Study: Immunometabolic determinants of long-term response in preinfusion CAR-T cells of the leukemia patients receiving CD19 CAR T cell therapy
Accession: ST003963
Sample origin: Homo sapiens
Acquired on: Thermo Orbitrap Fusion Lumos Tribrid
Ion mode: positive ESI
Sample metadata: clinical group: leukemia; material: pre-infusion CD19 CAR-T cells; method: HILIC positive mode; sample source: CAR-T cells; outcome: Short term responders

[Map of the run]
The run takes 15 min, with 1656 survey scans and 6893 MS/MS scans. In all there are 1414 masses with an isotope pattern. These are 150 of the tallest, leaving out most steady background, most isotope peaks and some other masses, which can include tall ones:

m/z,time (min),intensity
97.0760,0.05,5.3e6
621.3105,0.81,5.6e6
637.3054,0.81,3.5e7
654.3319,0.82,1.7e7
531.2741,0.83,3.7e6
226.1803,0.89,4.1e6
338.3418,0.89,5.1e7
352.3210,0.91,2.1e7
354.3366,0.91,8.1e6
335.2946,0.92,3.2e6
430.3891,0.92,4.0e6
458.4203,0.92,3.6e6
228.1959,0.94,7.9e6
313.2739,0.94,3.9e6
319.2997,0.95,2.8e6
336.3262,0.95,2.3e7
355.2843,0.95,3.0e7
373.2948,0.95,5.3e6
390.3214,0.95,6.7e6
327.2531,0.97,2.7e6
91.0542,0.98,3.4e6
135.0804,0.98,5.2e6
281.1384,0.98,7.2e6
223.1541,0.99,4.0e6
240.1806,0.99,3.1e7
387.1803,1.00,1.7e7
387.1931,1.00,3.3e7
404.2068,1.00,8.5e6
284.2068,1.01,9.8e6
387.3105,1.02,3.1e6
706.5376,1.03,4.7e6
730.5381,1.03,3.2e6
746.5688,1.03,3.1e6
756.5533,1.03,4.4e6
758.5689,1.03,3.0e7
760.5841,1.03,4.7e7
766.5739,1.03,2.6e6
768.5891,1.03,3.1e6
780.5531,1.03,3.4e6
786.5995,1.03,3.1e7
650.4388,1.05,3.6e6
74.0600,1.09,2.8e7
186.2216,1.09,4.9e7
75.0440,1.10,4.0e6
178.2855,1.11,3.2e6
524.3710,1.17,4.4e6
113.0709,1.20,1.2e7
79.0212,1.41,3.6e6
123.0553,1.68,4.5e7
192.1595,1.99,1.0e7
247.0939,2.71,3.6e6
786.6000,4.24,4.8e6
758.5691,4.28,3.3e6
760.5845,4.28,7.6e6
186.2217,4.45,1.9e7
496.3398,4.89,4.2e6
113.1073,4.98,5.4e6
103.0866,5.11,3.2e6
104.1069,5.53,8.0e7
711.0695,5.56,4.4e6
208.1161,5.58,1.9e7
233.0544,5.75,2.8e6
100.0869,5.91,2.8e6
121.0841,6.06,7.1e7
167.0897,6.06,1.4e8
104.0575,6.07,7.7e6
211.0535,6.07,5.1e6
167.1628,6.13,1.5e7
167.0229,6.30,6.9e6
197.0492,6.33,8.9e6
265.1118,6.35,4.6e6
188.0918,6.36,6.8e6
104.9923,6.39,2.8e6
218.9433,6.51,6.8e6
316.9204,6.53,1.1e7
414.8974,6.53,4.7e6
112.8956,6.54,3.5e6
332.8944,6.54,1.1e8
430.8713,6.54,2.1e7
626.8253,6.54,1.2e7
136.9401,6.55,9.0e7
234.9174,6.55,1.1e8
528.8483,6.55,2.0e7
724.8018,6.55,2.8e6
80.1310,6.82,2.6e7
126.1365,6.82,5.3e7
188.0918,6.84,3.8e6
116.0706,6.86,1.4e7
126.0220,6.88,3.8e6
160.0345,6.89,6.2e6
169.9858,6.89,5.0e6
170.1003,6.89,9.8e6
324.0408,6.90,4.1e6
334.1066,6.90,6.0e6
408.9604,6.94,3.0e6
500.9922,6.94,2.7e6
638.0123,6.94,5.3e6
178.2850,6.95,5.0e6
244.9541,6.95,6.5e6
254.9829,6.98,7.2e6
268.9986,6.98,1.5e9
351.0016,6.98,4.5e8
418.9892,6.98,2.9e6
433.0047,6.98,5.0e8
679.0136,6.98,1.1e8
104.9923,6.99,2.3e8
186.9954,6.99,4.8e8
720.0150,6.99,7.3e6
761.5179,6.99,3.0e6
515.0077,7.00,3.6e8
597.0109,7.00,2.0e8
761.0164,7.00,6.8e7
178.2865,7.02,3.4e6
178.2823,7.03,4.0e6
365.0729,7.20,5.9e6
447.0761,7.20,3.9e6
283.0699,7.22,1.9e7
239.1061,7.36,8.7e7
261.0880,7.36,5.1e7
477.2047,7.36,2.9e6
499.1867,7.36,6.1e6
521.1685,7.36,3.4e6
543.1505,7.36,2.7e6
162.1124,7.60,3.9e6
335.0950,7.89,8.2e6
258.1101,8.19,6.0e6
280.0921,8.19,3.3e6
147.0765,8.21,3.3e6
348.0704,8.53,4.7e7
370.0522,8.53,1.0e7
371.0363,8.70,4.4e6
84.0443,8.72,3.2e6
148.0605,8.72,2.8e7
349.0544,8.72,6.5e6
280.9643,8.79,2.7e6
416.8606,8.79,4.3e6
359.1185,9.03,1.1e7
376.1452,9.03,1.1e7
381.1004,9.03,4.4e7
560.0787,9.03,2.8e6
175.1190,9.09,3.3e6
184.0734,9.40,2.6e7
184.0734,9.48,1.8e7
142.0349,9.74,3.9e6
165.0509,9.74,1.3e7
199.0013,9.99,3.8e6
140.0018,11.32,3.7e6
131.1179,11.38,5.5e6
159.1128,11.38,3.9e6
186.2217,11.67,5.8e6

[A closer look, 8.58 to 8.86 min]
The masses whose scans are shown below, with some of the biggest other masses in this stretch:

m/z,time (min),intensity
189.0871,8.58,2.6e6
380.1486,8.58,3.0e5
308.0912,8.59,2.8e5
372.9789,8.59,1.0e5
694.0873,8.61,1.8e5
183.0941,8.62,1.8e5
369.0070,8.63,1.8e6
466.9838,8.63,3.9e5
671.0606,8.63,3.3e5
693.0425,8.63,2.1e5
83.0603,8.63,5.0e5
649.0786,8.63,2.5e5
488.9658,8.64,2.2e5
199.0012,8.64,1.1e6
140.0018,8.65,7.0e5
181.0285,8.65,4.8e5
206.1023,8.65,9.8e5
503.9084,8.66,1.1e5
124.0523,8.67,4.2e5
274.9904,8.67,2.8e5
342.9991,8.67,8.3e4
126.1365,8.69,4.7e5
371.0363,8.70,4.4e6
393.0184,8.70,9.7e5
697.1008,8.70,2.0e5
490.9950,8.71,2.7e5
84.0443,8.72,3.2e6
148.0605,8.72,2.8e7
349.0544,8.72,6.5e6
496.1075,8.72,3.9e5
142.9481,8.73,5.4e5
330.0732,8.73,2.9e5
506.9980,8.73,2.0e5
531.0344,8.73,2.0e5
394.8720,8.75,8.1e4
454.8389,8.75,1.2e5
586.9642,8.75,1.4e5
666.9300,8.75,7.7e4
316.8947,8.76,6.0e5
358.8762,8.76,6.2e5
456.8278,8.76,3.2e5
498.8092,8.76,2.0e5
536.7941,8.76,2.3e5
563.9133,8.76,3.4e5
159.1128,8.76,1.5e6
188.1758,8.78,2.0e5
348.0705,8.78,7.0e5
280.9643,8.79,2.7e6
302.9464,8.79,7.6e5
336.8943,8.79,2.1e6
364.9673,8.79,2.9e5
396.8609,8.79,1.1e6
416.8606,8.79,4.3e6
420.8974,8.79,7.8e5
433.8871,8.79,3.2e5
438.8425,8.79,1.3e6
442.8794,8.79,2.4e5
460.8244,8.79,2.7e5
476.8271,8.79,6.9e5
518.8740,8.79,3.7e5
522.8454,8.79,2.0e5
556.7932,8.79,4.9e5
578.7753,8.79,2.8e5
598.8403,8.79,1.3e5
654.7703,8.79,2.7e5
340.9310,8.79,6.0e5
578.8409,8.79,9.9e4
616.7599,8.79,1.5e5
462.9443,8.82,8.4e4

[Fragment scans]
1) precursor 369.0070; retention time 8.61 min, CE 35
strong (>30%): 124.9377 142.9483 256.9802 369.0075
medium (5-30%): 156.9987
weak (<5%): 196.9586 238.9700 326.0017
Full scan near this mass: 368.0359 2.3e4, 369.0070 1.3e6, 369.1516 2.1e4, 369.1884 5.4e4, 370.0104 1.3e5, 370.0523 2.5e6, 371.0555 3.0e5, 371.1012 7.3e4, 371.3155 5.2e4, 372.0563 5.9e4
Likely inorganic or metal-containing ion.

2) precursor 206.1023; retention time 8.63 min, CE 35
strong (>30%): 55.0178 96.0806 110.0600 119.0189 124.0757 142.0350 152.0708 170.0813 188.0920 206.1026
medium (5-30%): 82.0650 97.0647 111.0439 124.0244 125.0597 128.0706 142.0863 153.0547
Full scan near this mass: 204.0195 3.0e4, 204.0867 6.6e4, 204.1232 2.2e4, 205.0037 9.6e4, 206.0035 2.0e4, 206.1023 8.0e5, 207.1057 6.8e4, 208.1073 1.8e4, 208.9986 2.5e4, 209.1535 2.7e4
Ion C8H16NO5+, likely [M+H]+ of C8H15NO5; structure open.
Peak assignments:
  55.0178 C3H3O+ (loss of C5H13NO4)
  82.0650 C5H8N+ (loss of C3H8O5)
  96.0806 C6H10N+ (loss of C2H6O5)
  97.0647 C6H9O+ (loss of C2H7NO4)
  110.0600 C6H8NO+
  111.0439 C6H7O2+
  124.0244 C2H6NO5+ (loss of C6H10)
  124.0757 C7H10NO+
  125.0597 C7H9O2+
  128.0706 C6H10NO2+ (loss of C2H6O3)
  142.0863 C7H12NO2+ (loss of CH2O2 + H2O)
  152.0708 C8H10NO2+ (loss of 3 H2O)
  153.0547 C8H9O3+ (loss of 2 H2O + NH3)
  170.0813 C8H12NO3+ (loss of 2 H2O)
  188.0920 C8H14NO4+ (loss of H2O)
  206.1026 C8H16NO5+ precursor
Ranked candidates for C8H15NO5 [M+H]+:
  0.06 NC(CCC(=O)O)C(O)CCC(=O)O (in silico)
  0.03 3-amino-4-hydroxyoctanedioic acid, NC(CC(=O)O)C(O)CCCC(=O)O
  0.03 NC(CCCC(=O)O)C(O)CC(=O)O (in silico)
  0.88 not listed

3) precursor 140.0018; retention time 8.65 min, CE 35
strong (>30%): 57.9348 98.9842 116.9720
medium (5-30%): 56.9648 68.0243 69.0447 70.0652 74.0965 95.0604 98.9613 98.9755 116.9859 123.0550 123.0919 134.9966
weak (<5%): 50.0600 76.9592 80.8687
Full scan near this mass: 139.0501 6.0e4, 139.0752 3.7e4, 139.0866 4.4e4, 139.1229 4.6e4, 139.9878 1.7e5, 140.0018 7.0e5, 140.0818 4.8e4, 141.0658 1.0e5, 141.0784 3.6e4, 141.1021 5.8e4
Likely inorganic or metal-containing ion.

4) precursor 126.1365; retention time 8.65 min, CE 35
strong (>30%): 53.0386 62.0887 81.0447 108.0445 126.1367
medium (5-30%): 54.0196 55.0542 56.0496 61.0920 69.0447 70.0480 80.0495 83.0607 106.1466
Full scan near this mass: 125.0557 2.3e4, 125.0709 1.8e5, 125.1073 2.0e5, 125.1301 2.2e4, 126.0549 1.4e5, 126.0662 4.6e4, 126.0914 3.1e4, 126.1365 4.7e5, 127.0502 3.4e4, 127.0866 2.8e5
No annotation.

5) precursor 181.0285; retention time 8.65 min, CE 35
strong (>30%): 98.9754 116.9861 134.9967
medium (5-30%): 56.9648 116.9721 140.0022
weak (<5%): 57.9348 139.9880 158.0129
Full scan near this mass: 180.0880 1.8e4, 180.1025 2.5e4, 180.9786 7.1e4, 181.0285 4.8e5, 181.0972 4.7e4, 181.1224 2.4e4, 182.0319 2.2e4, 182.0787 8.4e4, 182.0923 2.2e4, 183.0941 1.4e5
Likely inorganic or metal-containing ion.

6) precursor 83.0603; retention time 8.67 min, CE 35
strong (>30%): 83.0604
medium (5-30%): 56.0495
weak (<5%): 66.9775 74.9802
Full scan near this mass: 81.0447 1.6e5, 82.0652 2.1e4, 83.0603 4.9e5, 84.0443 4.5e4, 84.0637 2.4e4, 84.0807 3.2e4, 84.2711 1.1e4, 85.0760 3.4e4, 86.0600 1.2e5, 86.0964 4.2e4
Ion C4H7N2+, likely [M+H]+ of C4H6N2; structure open.
Peak assignments:
  56.0495 C3H6N+ (loss of HCN)
  83.0604 C4H7N2+ precursor
Ranked candidates for C4H6N2 [M+H]+:
  0.37 Fomepizole, Cc1cn[nH]c1
  0.10 1-Methylimidazole, Cn1ccnc1
  0.03 4-methylimidazole, Cc1cnc[nH]1
  0.50 not listed

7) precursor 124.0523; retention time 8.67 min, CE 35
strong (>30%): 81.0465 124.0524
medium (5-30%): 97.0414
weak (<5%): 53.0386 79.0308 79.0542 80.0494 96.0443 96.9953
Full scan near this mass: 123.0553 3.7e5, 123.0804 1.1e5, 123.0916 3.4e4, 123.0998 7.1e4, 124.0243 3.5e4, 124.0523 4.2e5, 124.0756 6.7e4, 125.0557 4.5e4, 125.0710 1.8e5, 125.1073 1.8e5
Precursor loses HCN to 97.0414, HNCO to 81.0465. Fragments with one fitting formula: 96.0443 C5H6NO+, 80.0494 C5H6N+, 53.0386 C4H5+.

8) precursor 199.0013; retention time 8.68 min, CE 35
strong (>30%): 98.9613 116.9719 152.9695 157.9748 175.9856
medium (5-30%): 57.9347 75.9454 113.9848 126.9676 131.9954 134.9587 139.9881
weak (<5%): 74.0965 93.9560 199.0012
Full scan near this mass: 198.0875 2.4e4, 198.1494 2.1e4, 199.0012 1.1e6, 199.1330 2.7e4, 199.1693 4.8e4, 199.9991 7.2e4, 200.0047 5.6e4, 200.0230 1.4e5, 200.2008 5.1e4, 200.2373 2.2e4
Likely inorganic or metal-containing ion.

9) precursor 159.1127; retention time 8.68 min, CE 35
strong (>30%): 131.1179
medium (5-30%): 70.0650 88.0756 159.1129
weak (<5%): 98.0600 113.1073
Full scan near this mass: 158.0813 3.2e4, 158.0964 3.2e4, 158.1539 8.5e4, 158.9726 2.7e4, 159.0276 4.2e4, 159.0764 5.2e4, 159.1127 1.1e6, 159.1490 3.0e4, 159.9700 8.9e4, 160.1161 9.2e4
Likely 4-(2-hydroxyethyl)piperazine-1-carbaldehyde, O=CN1CCN(CCO)CC1 (C7H14N2O2, [M+H]+). Class: Diazinanes.
Peak assignments:
  70.0650 C4H8N+ (loss of C3H7NO2)
  88.0756 C4H10NO+ (loss of C3H5NO)
  98.0600 C5H8NO+ (loss of C2H7NO)
  131.1179 C6H15N2O+ (loss of CO)
  159.1129 C7H15N2O2+ precursor
Ranked candidates for C7H14N2O2 [M+H]+:
  0.74 4-(2-hydroxyethyl)piperazine-1-carbaldehyde, O=CN1CCN(CCO)CC1
  0.03 1-(2-hydroxyethyl)-3-methylpiperazin-2-one, CC1NCCN(CCO)C1=O
  0.23 not listed

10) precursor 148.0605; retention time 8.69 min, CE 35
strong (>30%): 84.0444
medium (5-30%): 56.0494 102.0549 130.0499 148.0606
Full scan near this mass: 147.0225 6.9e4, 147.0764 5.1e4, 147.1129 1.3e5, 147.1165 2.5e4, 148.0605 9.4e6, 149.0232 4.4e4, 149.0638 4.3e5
[M+H]+ of C5H9NO4; best candidate, uncertain: glutamic acid, NC(CCC(=O)O)C(=O)O. Class: Carboxylic acids and derivatives.
Peak assignments:
  56.0494 C3H6N+ (loss of C2H4O4)
  84.0444 C4H6NO+ (loss of CH2O2 + H2O)
  102.0549 C4H8NO2+ (loss of CH2O2)
  130.0499 C5H8NO3+ (loss of H2O)
  148.0606 C5H10NO4+ precursor
Ranked candidates for C5H9NO4 [M+H]+:
  0.70 glutamic acid, NC(CCC(=O)O)C(=O)O
  0.30 not listed

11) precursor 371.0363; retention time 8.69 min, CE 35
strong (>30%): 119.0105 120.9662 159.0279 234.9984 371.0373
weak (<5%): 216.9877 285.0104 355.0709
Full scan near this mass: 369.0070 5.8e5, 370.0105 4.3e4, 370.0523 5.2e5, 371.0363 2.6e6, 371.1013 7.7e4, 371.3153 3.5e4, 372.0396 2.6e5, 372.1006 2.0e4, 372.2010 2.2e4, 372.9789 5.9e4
[M+Na]+ of Inosine-5'-monophosphate (C10H13N4O8P); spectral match. O=c1[nH]cnc2c1ncn2C1OC(COP(=O)(O)O)C(O)C1O. (Purine nucleotides).
Peak assignments:
  119.0105 C5H4NaO2+
  371.0373 C10H13N4NaO8P+ precursor

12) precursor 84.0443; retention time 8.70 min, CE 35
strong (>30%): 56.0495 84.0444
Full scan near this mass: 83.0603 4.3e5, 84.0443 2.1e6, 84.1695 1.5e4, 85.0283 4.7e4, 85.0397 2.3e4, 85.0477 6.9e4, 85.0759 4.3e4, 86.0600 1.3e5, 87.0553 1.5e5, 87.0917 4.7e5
Elutes with scan 10, whose fragments include this mass, so it may be a piece broken off in the ion source. Going by this scan only: Composition C4H6NO+; not identified further. Possibly formed in the source.
Peak assignments:
  56.0495 C3H6N+ (loss of CO)
  84.0444 C4H6NO+ precursor

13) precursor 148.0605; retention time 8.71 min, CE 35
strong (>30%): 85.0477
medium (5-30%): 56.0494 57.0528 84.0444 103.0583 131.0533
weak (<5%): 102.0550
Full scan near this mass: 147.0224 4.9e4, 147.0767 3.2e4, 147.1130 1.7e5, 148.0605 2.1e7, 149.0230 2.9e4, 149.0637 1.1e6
Composition C5H10NO4+; not identified further. Some main peaks are unassigned, so the spectrum may be mixed.

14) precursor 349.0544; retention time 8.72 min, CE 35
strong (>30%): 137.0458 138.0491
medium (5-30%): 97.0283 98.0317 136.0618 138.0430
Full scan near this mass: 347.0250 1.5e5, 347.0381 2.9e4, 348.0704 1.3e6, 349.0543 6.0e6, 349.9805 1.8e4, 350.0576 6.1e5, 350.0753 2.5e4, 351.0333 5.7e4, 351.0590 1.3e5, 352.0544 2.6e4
Tentatively Inosine-5'-monophosphate, O=c1nc[nH]c2c1ncn2C1OC(COP(=O)(O)O)C(O)C1O or a related isomer (C10H13N4O8P, [M+H]+).
Peak assignments:
  97.0283 C5H5O2+
  137.0458 C5H5N4O+
Ranked candidates for C10H13N4O8P [M+H]+:
  0.30 Inosine-5'-monophosphate, O=c1nc[nH]c2c1ncn2C1OC(COP(=O)(O)O)C(O)C1O
  0.05 Inosine 2'-phosphate, O=c1nc[nH]c2c1ncn2C1OC(CO)C(O)C1OP(=O)(O)O
  0.03 inosine 3'-monophosphate, O=P(O)(O)OC1C(CO)OC(n2cnc3c(O)ncnc32)C1O
  0.03 O=P(O)(O)OCC1OC(Oc2ncnc3nc[nH]c23)C(O)C1O
  0.59 not listed

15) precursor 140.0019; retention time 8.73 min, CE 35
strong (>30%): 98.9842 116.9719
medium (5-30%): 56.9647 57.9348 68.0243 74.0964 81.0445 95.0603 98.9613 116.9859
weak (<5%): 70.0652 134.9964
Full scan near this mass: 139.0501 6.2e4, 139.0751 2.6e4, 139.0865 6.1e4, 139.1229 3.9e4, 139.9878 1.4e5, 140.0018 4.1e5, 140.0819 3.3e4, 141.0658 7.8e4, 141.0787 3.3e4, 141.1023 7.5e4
Likely inorganic or metal-containing ion.

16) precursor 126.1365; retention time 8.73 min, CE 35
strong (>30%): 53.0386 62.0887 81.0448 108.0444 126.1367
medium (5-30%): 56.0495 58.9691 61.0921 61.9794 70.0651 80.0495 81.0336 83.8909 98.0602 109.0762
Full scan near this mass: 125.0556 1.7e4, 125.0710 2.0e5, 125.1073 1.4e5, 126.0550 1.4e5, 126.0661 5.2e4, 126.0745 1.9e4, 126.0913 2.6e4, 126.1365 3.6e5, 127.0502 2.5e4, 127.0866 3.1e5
Unassigned.

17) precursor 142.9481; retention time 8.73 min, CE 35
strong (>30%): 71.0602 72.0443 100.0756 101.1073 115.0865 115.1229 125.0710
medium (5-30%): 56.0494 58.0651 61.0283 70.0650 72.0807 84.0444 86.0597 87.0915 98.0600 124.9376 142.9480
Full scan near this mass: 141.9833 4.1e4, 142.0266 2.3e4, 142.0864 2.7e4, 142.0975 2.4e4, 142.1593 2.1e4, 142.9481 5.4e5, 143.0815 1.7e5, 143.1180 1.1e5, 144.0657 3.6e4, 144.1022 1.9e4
Precursor loses H2O to 124.9376.

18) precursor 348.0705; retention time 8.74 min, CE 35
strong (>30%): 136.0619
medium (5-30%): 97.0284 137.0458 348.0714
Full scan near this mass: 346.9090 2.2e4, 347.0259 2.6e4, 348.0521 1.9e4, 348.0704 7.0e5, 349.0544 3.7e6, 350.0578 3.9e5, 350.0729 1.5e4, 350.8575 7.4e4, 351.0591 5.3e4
[M+H]+ of C10H14N5O7P; probably adenosine 5'-monophosphate, Nc1ncnc2c1ncn2C1OC(COP(=O)(O)O)C(O)C1O or a near isomer. Class: Purine nucleotides.
Peak assignments:
  97.0284 C5H5O2+
  136.0619 C5H6N5+
  137.0458 C5H5N4O+
  348.0714 C10H15N5O7P+ precursor
Ranked candidates for C10H14N5O7P [M+H]+:
  0.40 adenosine 5'-monophosphate, Nc1ncnc2c1ncn2C1OC(COP(=O)(O)O)C(O)C1O
  0.03 3'-AMP, Nc1ncnc2c1ncn2C1OC(CO)C(OP(=O)(O)O)C1O
  0.57 not listed

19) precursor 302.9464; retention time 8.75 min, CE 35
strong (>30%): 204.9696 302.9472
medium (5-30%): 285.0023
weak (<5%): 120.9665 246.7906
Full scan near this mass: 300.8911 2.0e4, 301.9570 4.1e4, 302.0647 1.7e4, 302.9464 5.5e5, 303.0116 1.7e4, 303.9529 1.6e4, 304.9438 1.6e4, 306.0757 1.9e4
Likely inorganic or metal-containing ion. A better scan would help confirm this.

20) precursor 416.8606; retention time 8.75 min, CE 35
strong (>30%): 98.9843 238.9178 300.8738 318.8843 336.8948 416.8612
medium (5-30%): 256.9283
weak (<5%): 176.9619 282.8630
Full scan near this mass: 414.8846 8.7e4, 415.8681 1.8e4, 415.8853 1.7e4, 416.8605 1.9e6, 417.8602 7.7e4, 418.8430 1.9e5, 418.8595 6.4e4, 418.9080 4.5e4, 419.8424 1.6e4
Likely inorganic or metal-containing ion.

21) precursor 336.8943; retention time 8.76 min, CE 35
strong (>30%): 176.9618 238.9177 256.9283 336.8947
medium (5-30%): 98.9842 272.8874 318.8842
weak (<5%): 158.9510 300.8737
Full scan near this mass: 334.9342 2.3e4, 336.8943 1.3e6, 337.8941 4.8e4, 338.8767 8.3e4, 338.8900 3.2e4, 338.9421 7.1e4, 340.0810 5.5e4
Likely inorganic or metal-containing ion.

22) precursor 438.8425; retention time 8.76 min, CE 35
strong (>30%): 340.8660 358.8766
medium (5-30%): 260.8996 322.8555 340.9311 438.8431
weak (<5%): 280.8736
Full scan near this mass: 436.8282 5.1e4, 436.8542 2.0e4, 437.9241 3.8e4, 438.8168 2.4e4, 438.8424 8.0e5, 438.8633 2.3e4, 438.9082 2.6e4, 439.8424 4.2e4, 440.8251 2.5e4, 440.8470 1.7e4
Likely inorganic or metal-containing ion.

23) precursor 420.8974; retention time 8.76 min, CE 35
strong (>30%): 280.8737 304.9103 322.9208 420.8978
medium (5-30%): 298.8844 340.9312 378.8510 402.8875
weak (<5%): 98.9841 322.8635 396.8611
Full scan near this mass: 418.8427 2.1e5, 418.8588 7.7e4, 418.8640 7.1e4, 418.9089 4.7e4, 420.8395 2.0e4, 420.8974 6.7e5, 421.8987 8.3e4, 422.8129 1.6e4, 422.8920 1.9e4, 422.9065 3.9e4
Likely inorganic or metal-containing ion.

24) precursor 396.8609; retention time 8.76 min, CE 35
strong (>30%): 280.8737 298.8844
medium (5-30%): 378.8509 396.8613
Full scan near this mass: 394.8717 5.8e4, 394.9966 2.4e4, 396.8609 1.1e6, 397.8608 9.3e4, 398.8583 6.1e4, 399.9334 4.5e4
Likely inorganic or metal-containing ion.

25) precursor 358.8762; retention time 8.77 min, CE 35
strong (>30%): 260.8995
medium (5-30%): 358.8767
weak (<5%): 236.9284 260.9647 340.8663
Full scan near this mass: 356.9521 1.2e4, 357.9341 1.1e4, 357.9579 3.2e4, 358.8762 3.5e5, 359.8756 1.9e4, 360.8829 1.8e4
Likely inorganic or metal-containing ion.

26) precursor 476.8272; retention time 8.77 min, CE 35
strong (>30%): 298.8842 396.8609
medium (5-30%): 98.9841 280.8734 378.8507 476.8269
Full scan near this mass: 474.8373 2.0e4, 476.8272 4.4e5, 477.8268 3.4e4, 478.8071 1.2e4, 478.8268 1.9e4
Likely inorganic or metal-containing ion.

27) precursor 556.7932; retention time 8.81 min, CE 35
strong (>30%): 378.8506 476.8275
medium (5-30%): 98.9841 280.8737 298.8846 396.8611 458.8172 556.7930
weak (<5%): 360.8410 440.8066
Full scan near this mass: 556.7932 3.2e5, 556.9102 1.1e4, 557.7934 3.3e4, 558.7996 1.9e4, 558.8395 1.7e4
Likely inorganic or metal-containing ion.

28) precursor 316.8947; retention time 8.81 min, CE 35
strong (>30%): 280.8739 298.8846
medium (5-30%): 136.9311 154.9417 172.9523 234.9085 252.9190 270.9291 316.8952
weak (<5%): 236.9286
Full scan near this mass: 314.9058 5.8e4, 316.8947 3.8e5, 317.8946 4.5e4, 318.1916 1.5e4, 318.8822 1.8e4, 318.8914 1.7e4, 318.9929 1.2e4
Likely inorganic or metal-containing ion.

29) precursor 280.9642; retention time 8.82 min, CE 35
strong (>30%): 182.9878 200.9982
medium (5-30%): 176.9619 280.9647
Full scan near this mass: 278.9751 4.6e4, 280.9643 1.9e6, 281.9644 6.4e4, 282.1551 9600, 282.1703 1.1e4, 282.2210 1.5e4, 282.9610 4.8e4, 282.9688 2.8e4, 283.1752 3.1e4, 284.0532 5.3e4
Precursor loses HPO3 to 200.9982, H3PO4 to 182.9878. Candidate ion formulas, none certain: C4H11O8P2S+ 0.14.

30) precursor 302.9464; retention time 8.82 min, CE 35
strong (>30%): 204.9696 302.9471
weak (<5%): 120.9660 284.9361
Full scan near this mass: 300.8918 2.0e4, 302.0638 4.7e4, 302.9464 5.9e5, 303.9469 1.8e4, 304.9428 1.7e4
Likely inorganic or metal-containing ion.

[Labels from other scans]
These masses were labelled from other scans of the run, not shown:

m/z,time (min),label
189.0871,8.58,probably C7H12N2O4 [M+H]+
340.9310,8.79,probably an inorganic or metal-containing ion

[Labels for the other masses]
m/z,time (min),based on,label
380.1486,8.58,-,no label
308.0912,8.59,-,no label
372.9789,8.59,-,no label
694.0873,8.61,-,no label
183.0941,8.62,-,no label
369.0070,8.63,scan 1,probably an inorganic or metal-containing ion
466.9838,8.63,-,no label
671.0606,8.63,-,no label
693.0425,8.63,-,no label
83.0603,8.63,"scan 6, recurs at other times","probably C4H6N2 [M+H]+ (perhaps background, or a peak's tail)"
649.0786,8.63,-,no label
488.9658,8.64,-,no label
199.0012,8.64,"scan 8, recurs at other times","probably an inorganic or metal-containing ion (perhaps background, or a peak's tail)"
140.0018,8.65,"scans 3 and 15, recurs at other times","probably an inorganic or metal-containing ion (perhaps background, or a peak's tail)"
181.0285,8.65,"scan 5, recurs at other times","probably an inorganic or metal-containing ion (perhaps background, or a peak's tail)"
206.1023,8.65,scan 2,probably C8H15NO5 [M+H]+
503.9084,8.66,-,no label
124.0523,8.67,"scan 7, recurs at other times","no label (perhaps background, or a peak's tail)"
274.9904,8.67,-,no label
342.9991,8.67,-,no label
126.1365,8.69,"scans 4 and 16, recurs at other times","no label (perhaps background, or a peak's tail)"
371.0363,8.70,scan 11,"putatively Inosine-5'-monophosphate, C10H13N4O8P [M+Na]+"
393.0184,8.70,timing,probably [M+2Na-H]+ of the molecule that gives 371.0363 (putatively Inosine-5'-monophosphate)
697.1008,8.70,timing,probably [2M+H]+ of the molecule that gives 371.0363 (putatively Inosine-5'-monophosphate)
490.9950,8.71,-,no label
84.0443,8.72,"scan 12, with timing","C4H6NO+, probably an in-source fragment of the molecule that gives 148.0605 (tentatively glutamic acid)"
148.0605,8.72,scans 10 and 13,"tentatively glutamic acid, C5H9NO4 [M+H]+"
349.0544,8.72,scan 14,"tentatively Inosine-5'-monophosphate or an isomer, C10H13N4O8P [M+H]+"
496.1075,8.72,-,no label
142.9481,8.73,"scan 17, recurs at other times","no label (perhaps background, or a peak's tail)"
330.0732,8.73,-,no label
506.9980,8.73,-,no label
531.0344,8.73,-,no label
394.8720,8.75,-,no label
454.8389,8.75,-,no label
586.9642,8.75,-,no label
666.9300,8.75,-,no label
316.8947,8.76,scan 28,probably an inorganic or metal-containing ion
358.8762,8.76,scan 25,probably an inorganic or metal-containing ion
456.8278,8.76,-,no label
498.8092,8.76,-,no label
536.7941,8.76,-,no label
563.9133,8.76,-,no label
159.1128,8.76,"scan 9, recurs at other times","likely 4-(2-hydroxyethyl)piperazine-1-carbaldehyde, C7H14N2O2 [M+H]+, usually a lab contaminant (perhaps background, or a peak's tail)"
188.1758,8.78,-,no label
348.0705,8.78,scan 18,"likely adenosine 5'-monophosphate or an isomer, C10H14N5O7P [M+H]+"
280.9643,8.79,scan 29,no label
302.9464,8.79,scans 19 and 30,probably an inorganic or metal-containing ion
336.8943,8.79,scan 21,probably an inorganic or metal-containing ion
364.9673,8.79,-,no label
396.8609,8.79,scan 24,probably an inorganic or metal-containing ion
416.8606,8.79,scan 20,probably an inorganic or metal-containing ion
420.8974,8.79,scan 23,probably an inorganic or metal-containing ion
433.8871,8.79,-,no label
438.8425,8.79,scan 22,probably an inorganic or metal-containing ion
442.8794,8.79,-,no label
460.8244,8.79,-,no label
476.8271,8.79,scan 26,probably an inorganic or metal-containing ion
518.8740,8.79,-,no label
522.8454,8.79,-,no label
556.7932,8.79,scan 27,probably an inorganic or metal-containing ion
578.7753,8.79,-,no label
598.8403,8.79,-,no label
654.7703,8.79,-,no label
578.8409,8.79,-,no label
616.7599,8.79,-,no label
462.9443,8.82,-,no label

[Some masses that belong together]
- At 8.70 min, 3 masses probably come from one molecule, putatively Inosine-5'-monophosphate (C10H13N4O8P): 371.0363 [M+Na]+, 393.0184 [M+2Na-H]+ and 697.1008 [2M+H]+.
- At 8.72 min, 2 masses probably come from one molecule, tentatively glutamic acid (C5H9NO4): 148.0605 [M+H]+ and 84.0443 fragment.